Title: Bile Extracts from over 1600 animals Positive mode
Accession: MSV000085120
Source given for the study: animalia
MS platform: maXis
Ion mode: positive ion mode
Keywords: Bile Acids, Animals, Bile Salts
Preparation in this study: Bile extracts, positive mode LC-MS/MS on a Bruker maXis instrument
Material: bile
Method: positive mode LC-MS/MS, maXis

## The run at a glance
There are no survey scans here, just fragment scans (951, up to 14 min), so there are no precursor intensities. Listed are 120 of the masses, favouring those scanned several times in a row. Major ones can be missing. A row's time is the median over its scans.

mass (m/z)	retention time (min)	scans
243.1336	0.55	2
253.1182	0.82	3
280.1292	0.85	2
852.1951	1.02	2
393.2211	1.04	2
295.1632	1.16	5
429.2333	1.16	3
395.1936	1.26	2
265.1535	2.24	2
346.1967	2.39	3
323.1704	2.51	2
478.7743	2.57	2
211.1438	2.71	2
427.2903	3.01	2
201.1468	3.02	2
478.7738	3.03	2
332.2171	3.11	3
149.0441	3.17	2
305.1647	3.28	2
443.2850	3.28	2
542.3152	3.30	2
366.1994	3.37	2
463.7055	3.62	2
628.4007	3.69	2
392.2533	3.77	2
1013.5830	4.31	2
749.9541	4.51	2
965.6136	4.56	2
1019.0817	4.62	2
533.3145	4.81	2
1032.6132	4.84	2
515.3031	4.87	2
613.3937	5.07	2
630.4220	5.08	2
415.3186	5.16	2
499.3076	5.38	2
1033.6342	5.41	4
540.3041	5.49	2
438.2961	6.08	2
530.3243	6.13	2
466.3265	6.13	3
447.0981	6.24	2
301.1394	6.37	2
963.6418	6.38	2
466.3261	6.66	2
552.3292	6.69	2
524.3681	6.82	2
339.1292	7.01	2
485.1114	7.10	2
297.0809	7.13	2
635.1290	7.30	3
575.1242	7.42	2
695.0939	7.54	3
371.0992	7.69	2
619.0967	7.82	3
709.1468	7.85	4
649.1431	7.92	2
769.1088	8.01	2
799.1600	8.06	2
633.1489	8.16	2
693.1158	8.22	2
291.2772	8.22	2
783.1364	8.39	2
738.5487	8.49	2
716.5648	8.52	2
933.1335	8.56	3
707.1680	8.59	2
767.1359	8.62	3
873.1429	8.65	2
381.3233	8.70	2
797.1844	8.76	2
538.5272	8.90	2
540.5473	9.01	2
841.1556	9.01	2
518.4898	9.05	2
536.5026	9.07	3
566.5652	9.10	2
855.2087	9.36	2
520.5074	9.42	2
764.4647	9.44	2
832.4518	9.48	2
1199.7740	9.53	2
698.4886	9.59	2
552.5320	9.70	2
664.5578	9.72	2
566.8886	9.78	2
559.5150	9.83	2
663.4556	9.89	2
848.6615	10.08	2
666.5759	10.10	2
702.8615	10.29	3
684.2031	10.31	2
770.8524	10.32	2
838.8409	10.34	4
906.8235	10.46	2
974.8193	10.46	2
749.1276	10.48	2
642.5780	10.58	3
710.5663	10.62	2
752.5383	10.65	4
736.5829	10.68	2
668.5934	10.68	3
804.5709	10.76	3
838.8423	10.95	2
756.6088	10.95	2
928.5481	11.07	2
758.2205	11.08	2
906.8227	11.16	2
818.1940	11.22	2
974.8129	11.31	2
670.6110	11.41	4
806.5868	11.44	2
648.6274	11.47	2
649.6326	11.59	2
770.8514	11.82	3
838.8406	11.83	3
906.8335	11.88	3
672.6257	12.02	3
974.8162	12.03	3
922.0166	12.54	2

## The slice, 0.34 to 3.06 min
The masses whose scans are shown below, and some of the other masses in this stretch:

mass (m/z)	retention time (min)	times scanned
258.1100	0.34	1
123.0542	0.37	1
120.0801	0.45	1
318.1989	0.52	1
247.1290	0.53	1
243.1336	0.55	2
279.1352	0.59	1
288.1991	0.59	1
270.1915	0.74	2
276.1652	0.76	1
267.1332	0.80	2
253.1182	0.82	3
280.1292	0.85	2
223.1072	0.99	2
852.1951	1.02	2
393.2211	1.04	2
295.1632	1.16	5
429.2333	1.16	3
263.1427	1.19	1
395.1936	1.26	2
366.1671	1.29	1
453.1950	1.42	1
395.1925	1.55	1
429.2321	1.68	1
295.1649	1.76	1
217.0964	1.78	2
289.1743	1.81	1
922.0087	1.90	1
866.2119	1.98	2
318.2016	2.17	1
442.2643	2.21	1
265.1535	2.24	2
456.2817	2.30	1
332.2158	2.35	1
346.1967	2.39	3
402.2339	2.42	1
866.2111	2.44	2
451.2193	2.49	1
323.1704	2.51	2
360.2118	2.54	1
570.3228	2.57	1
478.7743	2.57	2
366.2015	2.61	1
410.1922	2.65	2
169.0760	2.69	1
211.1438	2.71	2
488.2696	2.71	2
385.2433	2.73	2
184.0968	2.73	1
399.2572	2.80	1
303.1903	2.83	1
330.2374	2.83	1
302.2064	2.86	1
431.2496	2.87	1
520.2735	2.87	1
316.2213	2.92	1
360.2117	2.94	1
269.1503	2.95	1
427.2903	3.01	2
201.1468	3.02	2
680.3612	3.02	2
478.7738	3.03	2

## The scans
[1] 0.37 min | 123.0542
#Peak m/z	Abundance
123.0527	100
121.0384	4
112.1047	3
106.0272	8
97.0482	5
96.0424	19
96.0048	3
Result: Losses from the precursor: NH3 to 106.0272, HCN to 96.0424.

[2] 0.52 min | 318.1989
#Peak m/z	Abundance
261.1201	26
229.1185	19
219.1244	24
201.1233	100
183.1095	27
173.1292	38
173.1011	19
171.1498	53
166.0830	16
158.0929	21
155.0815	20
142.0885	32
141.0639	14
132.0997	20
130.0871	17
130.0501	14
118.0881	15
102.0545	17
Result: Fragments with one fitting formula: 171.1498 C9H19N2O+, 102.0545 C4H8NO2+.

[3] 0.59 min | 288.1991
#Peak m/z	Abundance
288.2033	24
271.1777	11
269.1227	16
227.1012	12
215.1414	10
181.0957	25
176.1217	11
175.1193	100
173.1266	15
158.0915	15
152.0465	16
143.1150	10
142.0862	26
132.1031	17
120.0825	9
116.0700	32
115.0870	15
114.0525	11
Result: Fragments with one fitting formula: 116.0700 C5H10NO2+.

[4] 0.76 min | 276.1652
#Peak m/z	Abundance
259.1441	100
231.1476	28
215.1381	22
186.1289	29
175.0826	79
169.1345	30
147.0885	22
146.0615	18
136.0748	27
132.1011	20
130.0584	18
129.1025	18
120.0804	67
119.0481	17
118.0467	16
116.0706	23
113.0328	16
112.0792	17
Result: Fragments with one fitting formula: 116.0706 C5H10NO2+, 113.0328 C4H5N2O2+.

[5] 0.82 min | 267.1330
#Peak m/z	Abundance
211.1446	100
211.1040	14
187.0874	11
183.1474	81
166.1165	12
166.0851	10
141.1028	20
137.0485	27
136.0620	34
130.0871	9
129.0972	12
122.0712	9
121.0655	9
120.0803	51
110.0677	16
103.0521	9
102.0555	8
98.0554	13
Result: Best ion formula, uncertain: C13H19N2O4+. Another ion of the same compound would help confirm this. (p = 0.63).
Annotated peaks: 102.0555: C4H8NO2+ (C9H11NO2 lost) | 120.0803: C8H10N+ (C5H9NO4 lost) | 121.0655: C8H9O+ (C5H10N2O3 lost) | 130.0871: C6H12NO2+ (C7H7NO2 lost) | 141.1028: C7H13N2O+ (C6H6O3 lost) | 166.0851: C9H12NO2+ (C4H7NO2 lost) | 183.1474: C10H19N2O+ (C3O3 lost) | 187.0874: C11H11N2O+ | 211.1446: C11H19N2O2+ (C2O2 lost)

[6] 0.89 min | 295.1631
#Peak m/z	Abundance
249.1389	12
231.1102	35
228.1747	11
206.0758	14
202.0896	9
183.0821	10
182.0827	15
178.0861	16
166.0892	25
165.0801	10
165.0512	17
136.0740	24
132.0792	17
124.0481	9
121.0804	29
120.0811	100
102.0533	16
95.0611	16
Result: Best ion formula, uncertain: C15H23N2O4+. The call may need more than this one scan. (p = 0.72).
Annotated peaks: 95.0611: C5H7N2+ | 102.0533: C4H8NO2+ (C11H15NO2 lost) | 120.0811: C8H10N+ (C7H13NO4 lost) | 132.0792: C9H10N+ (C6H13NO4 lost) | 136.0740: C8H10NO+ (C7H13NO3 lost) | 178.0861: C10H12NO2+ (C5H11NO2 lost) | 231.1102: C13H15N2O2+

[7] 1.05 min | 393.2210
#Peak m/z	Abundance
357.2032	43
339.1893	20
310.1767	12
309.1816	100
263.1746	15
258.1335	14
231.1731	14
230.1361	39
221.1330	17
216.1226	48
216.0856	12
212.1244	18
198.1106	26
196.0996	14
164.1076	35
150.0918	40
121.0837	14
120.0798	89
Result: Likely formula C17H32N2O8 ([M+H]+, ion C17H33N2O8+). This scan alone may not settle the call. (p = 0.78).
Annotated peaks: 120.0798: C8H10N+ | 150.0918: C9H12NO+ | 164.1076: C10H14NO+ | 198.1106: C10H16NO3+ (C7H17NO5 lost) | 216.0856: C9H14NO5+ (C8H19NO3 lost) | 216.1226: C10H18NO4+ (C7H15NO4 lost) | 230.1361: C11H20NO4+ (C6H13NO4 lost) | 231.1731: C16H23O+ | 258.1335: C12H20NO5+ (C5H13NO3 lost) | 263.1746: C15H23N2O2+ | 309.1816: C16H25N2O4+ | 339.1893: C17H27N2O5+ (3 H2O lost) | 357.2032: C17H29N2O6+ (2 H2O lost)

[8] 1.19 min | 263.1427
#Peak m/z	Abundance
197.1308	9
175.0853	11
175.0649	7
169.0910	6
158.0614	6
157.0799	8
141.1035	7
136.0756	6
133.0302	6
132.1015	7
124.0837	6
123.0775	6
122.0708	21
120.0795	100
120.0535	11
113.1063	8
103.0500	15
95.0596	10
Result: Fragments with one fitting formula: 113.1063 C6H13N2+. Ranked ion formulas (unconfirmed): C11H23N2O3S+ 0.16.

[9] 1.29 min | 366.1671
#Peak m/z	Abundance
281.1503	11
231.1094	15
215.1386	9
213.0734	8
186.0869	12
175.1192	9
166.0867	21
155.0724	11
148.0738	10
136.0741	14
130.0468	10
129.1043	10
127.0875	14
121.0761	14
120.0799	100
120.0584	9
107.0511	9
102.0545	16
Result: Fragments with one fitting formula: 127.0875 C6H11N2O+, 102.0545 C4H8NO2+.

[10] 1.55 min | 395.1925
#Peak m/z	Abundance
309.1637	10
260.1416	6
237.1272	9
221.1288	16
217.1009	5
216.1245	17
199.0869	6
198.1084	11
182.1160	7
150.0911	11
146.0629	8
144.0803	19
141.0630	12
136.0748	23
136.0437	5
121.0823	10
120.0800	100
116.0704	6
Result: Fragments with one fitting formula: 144.0803 C10H10N+, 116.0704 C5H10NO2+.

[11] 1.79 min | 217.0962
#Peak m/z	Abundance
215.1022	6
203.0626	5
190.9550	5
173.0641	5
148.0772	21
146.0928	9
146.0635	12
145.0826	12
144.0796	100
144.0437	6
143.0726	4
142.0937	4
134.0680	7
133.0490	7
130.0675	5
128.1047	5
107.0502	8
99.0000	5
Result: Best ion formula, uncertain: C12H13N2O2+. (p = 0.55).
Annotated peaks: 107.0502: C7H7O+ (C5H6N2O lost) | 144.0437: C9H6NO+ (C3H7NO lost) | 144.0796: C10H10N+ (C2H3NO2 lost)

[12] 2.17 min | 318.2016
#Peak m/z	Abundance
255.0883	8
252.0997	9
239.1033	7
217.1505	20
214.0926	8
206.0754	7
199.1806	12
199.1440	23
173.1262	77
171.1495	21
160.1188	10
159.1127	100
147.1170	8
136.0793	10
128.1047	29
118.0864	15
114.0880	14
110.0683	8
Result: Best ion formula, uncertain: C14H28N3O5+. (p = 0.83).
Annotated peaks: 118.0864: C5H12NO2+ | 147.1170: C11H15+ | 159.1127: C7H15N2O2+ (C7H13NO3 lost) | 171.1495: C9H19N2O+ (C5H9NO4 lost) | 199.1440: C10H19N2O2+ (C4H9NO3 lost) | 199.1806: C11H23N2O+ (C3H5NO4 lost) | 206.0754: C6H12N3O5+ (C8H16 lost)

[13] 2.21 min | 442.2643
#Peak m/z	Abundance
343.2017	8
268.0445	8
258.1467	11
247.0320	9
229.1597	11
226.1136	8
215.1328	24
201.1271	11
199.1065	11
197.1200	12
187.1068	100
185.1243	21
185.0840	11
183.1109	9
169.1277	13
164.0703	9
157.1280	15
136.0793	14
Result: Likely formula C20H35N5O6 ([M+H]+, ion C20H36N5O6+). (p = 0.79). Likely class: Polypeptides. This scan alone may not settle the call.
Annotated peaks: 164.0703: C9H10NO2+ | 187.1068: C8H15N2O3+ | 199.1065: C9H15N2O3+ | 201.1271: C14H17O+ | 226.1136: C5H16N5O5+ | 229.1597: C16H21O+

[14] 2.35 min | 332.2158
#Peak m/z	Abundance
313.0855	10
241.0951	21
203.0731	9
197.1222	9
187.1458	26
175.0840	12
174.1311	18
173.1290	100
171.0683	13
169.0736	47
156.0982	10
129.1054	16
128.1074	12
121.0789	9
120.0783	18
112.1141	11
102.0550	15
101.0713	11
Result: Best ion formula, uncertain: C15H30N3O5+. This scan alone may not settle the call. (p = 0.67).
Annotated peaks: 101.0713: C4H9N2O+ | 102.0550: C4H8NO2+ | 128.1074: C7H14NO+ | 173.1290: C8H17N2O2+ (C7H13NO3 lost) | 187.1458: C14H19+
Possible structures for C15H29N3O5 [M+H]+ (probability): Ser-Ile-Ile, CCC(C)C(NC(=O)C(NC(=O)C(N)CO)C(C)CC)C(=O)O: 10% | Thr-Val-Leu, CC(C)CC(NC(=O)C(NC(=O)C(N)C(C)O)C(C)C)C(=O)O: 9% | Ser-Leu-Leu, CC(C)CC(NC(=O)C(CC(C)C)NC(=O)C(N)CO)C(=O)O: 6% | Ser-Ile-Leu, CCC(C)C(NC(=O)C(N)CO)C(=O)NC(CC(C)C)C(=O)O: 4% | Ser-Leu-Ile, CCC(C)C(NC(=O)C(CC(C)C)NC(=O)C(N)CO)C(=O)O: 4% | other: 67%

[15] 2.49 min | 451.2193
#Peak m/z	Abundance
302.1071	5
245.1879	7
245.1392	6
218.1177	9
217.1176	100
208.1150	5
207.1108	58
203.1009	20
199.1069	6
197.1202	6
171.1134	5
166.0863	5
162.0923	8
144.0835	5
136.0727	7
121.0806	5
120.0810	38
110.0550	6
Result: Likely formula C21H30N4O7 ([M+H]+, ion C21H31N4O7+). (p = 0.92). Likely class: Polypeptides.
Annotated peaks: 120.0810: C8H10N+ | 166.0863: C9H12NO2+ | 171.1134: C8H15N2O2+ | 199.1069: C9H15N2O3+ | 203.1009: C8H15N2O4+ | 207.1108: C11H15N2O2+ | 217.1176: C9H17N2O4+ | 218.1177: C13H16NO2+ | 245.1879: C17H25O+
Possible structures for C21H30N4O7 [M+H]+ (probability): CC(O)C(NC(=O)C1CCCN1C(=O)C(Cc1ccccc1)NC(=O)C(N)CO)C(=O)O (in silico): 21% | other: 79%

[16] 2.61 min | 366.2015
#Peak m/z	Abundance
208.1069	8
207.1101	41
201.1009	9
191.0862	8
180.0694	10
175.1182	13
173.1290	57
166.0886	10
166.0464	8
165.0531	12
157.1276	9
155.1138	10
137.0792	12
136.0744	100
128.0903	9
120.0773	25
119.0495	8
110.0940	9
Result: Likely formula C18H27N3O5 ([M+H]+, ion C18H28N3O5+). (p = 0.79).
Annotated peaks: 119.0495: C8H7O+ | 120.0773: C3H10N3O2+ | 136.0744: C8H10NO+ | 165.0531: C9H9O3+ | 166.0464: C3H8N3O5+ | 173.1290: C8H17N2O2+ (C10H11NO3 lost) | 191.0862: C15H11+ | 201.1009: C12H13N2O+ (C6H15NO4 lost) | 208.1069: C10H14N3O2+ (C8H14O3 lost)

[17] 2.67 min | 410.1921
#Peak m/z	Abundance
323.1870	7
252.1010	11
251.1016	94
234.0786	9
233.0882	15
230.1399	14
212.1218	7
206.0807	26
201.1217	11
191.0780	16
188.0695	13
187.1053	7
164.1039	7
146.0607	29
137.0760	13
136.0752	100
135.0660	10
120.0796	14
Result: Likely formula C19H27N3O7 ([M+H]+, ion C19H28N3O7+). (p = 0.95). Likely class: Polypeptides.
Annotated peaks: 120.0796: C8H10N+ | 135.0660: C5H11O4+ | 136.0752: C8H10NO+ | 146.0607: C9H8NO+ | 188.0695: C11H10NO2+ | 201.1217: C9H17N2O3+ | 206.0807: C11H12NO3+ | 212.1218: C6H18N3O5+ (C13H10O2 lost) | 251.1016: C12H15N2O4+ (C7H13NO3 lost) | 252.1010: C16H14NO2+ | 323.1870: C18H27O5+ (CHN3O2 lost)
Possible structures for C19H27N3O7 [M+H]+ (probability): Asp-Tyr-Ile, CCC(C)C(NC(=O)C(Cc1ccc(O)cc1)NC(=O)C(N)CC(=O)O)C(=O)O: 10% | Asp-Tyr-Leu, CC(C)CC(NC(=O)C(Cc1ccc(O)cc1)NC(=O)C(N)CC(=O)O)C(=O)O: 9% | other: 81%

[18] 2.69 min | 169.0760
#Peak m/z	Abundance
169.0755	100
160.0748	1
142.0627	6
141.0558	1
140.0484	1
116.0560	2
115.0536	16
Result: Likely formula C11H8N2 ([M+H]+, ion C11H9N2+). (p = 0.92). Likely class: Indoles and derivatives.
Annotated peaks: 115.0536: C9H7+ (C2H2N2 lost) | 140.0484: C10H6N+ (CH3N lost) | 169.0755: precursor

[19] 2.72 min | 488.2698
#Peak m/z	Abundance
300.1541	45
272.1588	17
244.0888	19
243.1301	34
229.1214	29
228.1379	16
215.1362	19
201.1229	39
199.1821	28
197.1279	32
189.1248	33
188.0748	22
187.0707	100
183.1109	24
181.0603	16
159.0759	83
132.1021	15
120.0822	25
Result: Best ion formula, uncertain: C21H38N5O8+. The call may need more than this one scan. (p = 0.53).
Annotated peaks: 132.1021: C6H14NO2+ | 159.0759: C6H11N2O3+ | 181.0603: C8H9N2O3+ | 187.0707: C7H11N2O4+ | 197.1279: C10H17N2O2+ | 201.1229: C9H17N2O3+ | 228.1379: C15H18NO+ | 229.1214: C15H17O2+ | 243.1301: C6H19N4O6+ | 272.1588: C12H22N3O4+ | 300.1541: C13H22N3O5+ (C8H16N2O3 lost)

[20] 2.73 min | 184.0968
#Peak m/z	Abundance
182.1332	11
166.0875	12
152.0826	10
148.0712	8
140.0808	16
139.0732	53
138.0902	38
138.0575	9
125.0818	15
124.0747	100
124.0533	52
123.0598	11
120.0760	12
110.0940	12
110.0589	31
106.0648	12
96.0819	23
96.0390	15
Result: Likely formula C9H13NO3 ([M+H]+, ion C9H14NO3+).

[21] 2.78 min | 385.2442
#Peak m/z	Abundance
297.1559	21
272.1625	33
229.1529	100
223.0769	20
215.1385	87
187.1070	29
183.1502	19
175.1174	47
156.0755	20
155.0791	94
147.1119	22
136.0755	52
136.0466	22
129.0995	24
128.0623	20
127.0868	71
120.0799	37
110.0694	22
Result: Unassigned.

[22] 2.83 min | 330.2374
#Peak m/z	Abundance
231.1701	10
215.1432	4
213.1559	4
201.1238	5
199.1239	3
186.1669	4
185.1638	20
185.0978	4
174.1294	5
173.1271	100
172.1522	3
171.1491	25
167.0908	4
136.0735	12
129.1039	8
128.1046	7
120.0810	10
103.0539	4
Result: Likely formula C16H31N3O4 ([M+H]+, ion C16H32N3O4+). This scan alone may not settle the call. (p = 0.76).
Annotated peaks: 103.0539: C8H7+ | 120.0810: C8H10N+ | 171.1491: C9H19N2O+ (C7H13NO3 lost) | 173.1271: C8H17N2O2+ (C8H15NO2 lost) | 185.1638: C10H21N2O+ (C6H11NO3 lost) | 201.1238: C9H17N2O3+ (C7H15NO lost) | 215.1432: C15H19O+ | 231.1701: C11H23N2O3+ (C5H9NO lost)
Possible structures for C16H31N3O4 [M+H]+ (probability): Leu-Val-Val, CC(C)CC(N)C(=O)NC(C(=O)NC(C(=O)O)C(C)C)C(C)C: 28% | Ile-Val-Val, CCC(C)C(N)C(=O)NC(C(=O)NC(C(=O)O)C(C)C)C(C)C: 9% | Val-Ile-Val, CCC(C)C(NC(=O)C(N)C(C)C)C(=O)NC(C(=O)O)C(C)C: 7% | Val-Leu-Val, CC(C)CC(NC(=O)C(N)C(C)C)C(=O)NC(C(=O)O)C(C)C: 4% | other: 52%

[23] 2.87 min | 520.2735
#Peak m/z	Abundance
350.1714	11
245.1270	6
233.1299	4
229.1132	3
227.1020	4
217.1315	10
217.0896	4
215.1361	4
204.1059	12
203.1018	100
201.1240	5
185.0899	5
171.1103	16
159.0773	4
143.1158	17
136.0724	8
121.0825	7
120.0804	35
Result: Likely formula C25H37N5O7 ([M+H]+, ion C25H38N5O7+). (p = 0.95). Likely class: Polypeptides.
Annotated peaks: 120.0804: C8H10N+ | 159.0773: C6H11N2O3+ | 201.1240: C9H17N2O3+ | 203.1018: C8H15N2O4+ | 245.1270: C14H17N2O2+

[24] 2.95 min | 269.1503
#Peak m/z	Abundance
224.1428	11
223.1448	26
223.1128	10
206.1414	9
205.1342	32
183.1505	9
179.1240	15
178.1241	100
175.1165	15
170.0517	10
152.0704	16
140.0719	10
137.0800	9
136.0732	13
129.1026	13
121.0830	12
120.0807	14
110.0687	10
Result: Losses from the precursor: CH2O2 to 223.1448, CH2O2 + H2O to 205.1342. Fragments with one fitting formula: 129.1026 C6H13N2O+, 120.0807 C8H10N+.

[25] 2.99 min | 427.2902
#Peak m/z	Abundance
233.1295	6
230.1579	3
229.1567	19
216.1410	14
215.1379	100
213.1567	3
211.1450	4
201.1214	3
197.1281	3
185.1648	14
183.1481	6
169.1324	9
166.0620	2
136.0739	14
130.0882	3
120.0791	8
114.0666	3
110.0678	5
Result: Likely formula C21H38N4O5 ([M+H]+, ion C21H39N4O5+). (p = 0.90).
Annotated peaks: 120.0791: C8H10N+ | 169.1324: C9H17N2O+ | 183.1481: C10H19N2O+ | 185.1648: C10H21N2O+ | 215.1379: C10H19N2O3+ | 229.1567: C16H21O+ | 233.1295: C13H17N2O2+
Possible structures for C21H38N4O5 [M+H]+ (probability): CC(C)CC(NC(=O)C(N)C(C)C)C(=O)N1CCCC1C(=O)NC(C(=O)O)C(C)C: 7% | CCC(C)C(NC(=O)C(N)C(C)C)C(=O)N1CCCC1C(=O)NC(C(=O)O)C(C)C (in silico): 3% | CC(C)CC(N)C(=O)NC(C(=O)N1CCCC1C(=O)NC(C(=O)O)C(C)C)C(C)C (in silico): 3% | other: 87%

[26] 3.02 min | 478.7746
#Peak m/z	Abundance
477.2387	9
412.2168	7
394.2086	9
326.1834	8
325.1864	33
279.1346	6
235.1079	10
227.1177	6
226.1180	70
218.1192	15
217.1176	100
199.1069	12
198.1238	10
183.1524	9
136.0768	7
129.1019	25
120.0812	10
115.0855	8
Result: Fragments with one fitting formula: 120.0812 C8H10N+, 115.0855 C5H11N2O+.

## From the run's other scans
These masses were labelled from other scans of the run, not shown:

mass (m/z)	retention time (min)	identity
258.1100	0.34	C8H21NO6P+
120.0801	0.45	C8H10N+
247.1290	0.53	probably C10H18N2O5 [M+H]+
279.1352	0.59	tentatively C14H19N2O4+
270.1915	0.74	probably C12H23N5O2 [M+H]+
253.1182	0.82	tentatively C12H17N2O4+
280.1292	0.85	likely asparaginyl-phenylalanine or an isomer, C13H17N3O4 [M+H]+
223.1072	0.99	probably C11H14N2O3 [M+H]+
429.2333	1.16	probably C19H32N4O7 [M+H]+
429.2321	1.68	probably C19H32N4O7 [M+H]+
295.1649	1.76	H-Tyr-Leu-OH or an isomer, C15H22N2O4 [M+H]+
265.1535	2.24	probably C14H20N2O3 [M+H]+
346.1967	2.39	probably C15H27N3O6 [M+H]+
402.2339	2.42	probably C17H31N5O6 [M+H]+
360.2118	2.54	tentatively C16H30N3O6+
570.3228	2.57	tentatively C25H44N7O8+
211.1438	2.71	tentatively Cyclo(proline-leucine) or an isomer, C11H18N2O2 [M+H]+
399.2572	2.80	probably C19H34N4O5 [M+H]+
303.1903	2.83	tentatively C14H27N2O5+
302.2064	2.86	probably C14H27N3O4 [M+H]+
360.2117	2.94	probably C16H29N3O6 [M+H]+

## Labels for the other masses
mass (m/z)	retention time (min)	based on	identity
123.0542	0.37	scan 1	no label
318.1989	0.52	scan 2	no label
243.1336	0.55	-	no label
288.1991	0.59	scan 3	no label
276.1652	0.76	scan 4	no label
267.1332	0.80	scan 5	tentatively C13H19N2O4+
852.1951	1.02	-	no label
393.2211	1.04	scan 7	probably C17H32N2O8 [M+H]+
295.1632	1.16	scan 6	tentatively C15H23N2O4+
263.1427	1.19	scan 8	no label
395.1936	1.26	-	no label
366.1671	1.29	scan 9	no label
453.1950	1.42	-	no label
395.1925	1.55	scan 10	no label
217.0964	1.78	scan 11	tentatively C12H13N2O2+
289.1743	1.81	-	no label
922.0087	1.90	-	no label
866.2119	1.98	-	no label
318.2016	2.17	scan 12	tentatively C14H28N3O5+
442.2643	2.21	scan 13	probably C20H35N5O6 [M+H]+
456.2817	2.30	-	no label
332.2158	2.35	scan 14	tentatively C15H30N3O5+
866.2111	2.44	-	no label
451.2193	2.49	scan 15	probably C21H30N4O7 [M+H]+
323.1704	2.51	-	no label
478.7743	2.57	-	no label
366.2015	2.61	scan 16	probably C18H27N3O5 [M+H]+
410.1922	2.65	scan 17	probably C19H27N3O7 [M+H]+
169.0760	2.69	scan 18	probably C11H8N2 [M+H]+
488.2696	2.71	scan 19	tentatively C21H38N5O8+
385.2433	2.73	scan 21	no label
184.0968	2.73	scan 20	probably C9H13NO3 [M+H]+
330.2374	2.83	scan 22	probably C16H31N3O4 [M+H]+
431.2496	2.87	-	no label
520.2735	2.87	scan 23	probably C25H37N5O7 [M+H]+
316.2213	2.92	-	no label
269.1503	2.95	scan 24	no label
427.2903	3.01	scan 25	probably C21H38N4O5 [M+H]+
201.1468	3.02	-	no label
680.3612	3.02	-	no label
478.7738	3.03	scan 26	no label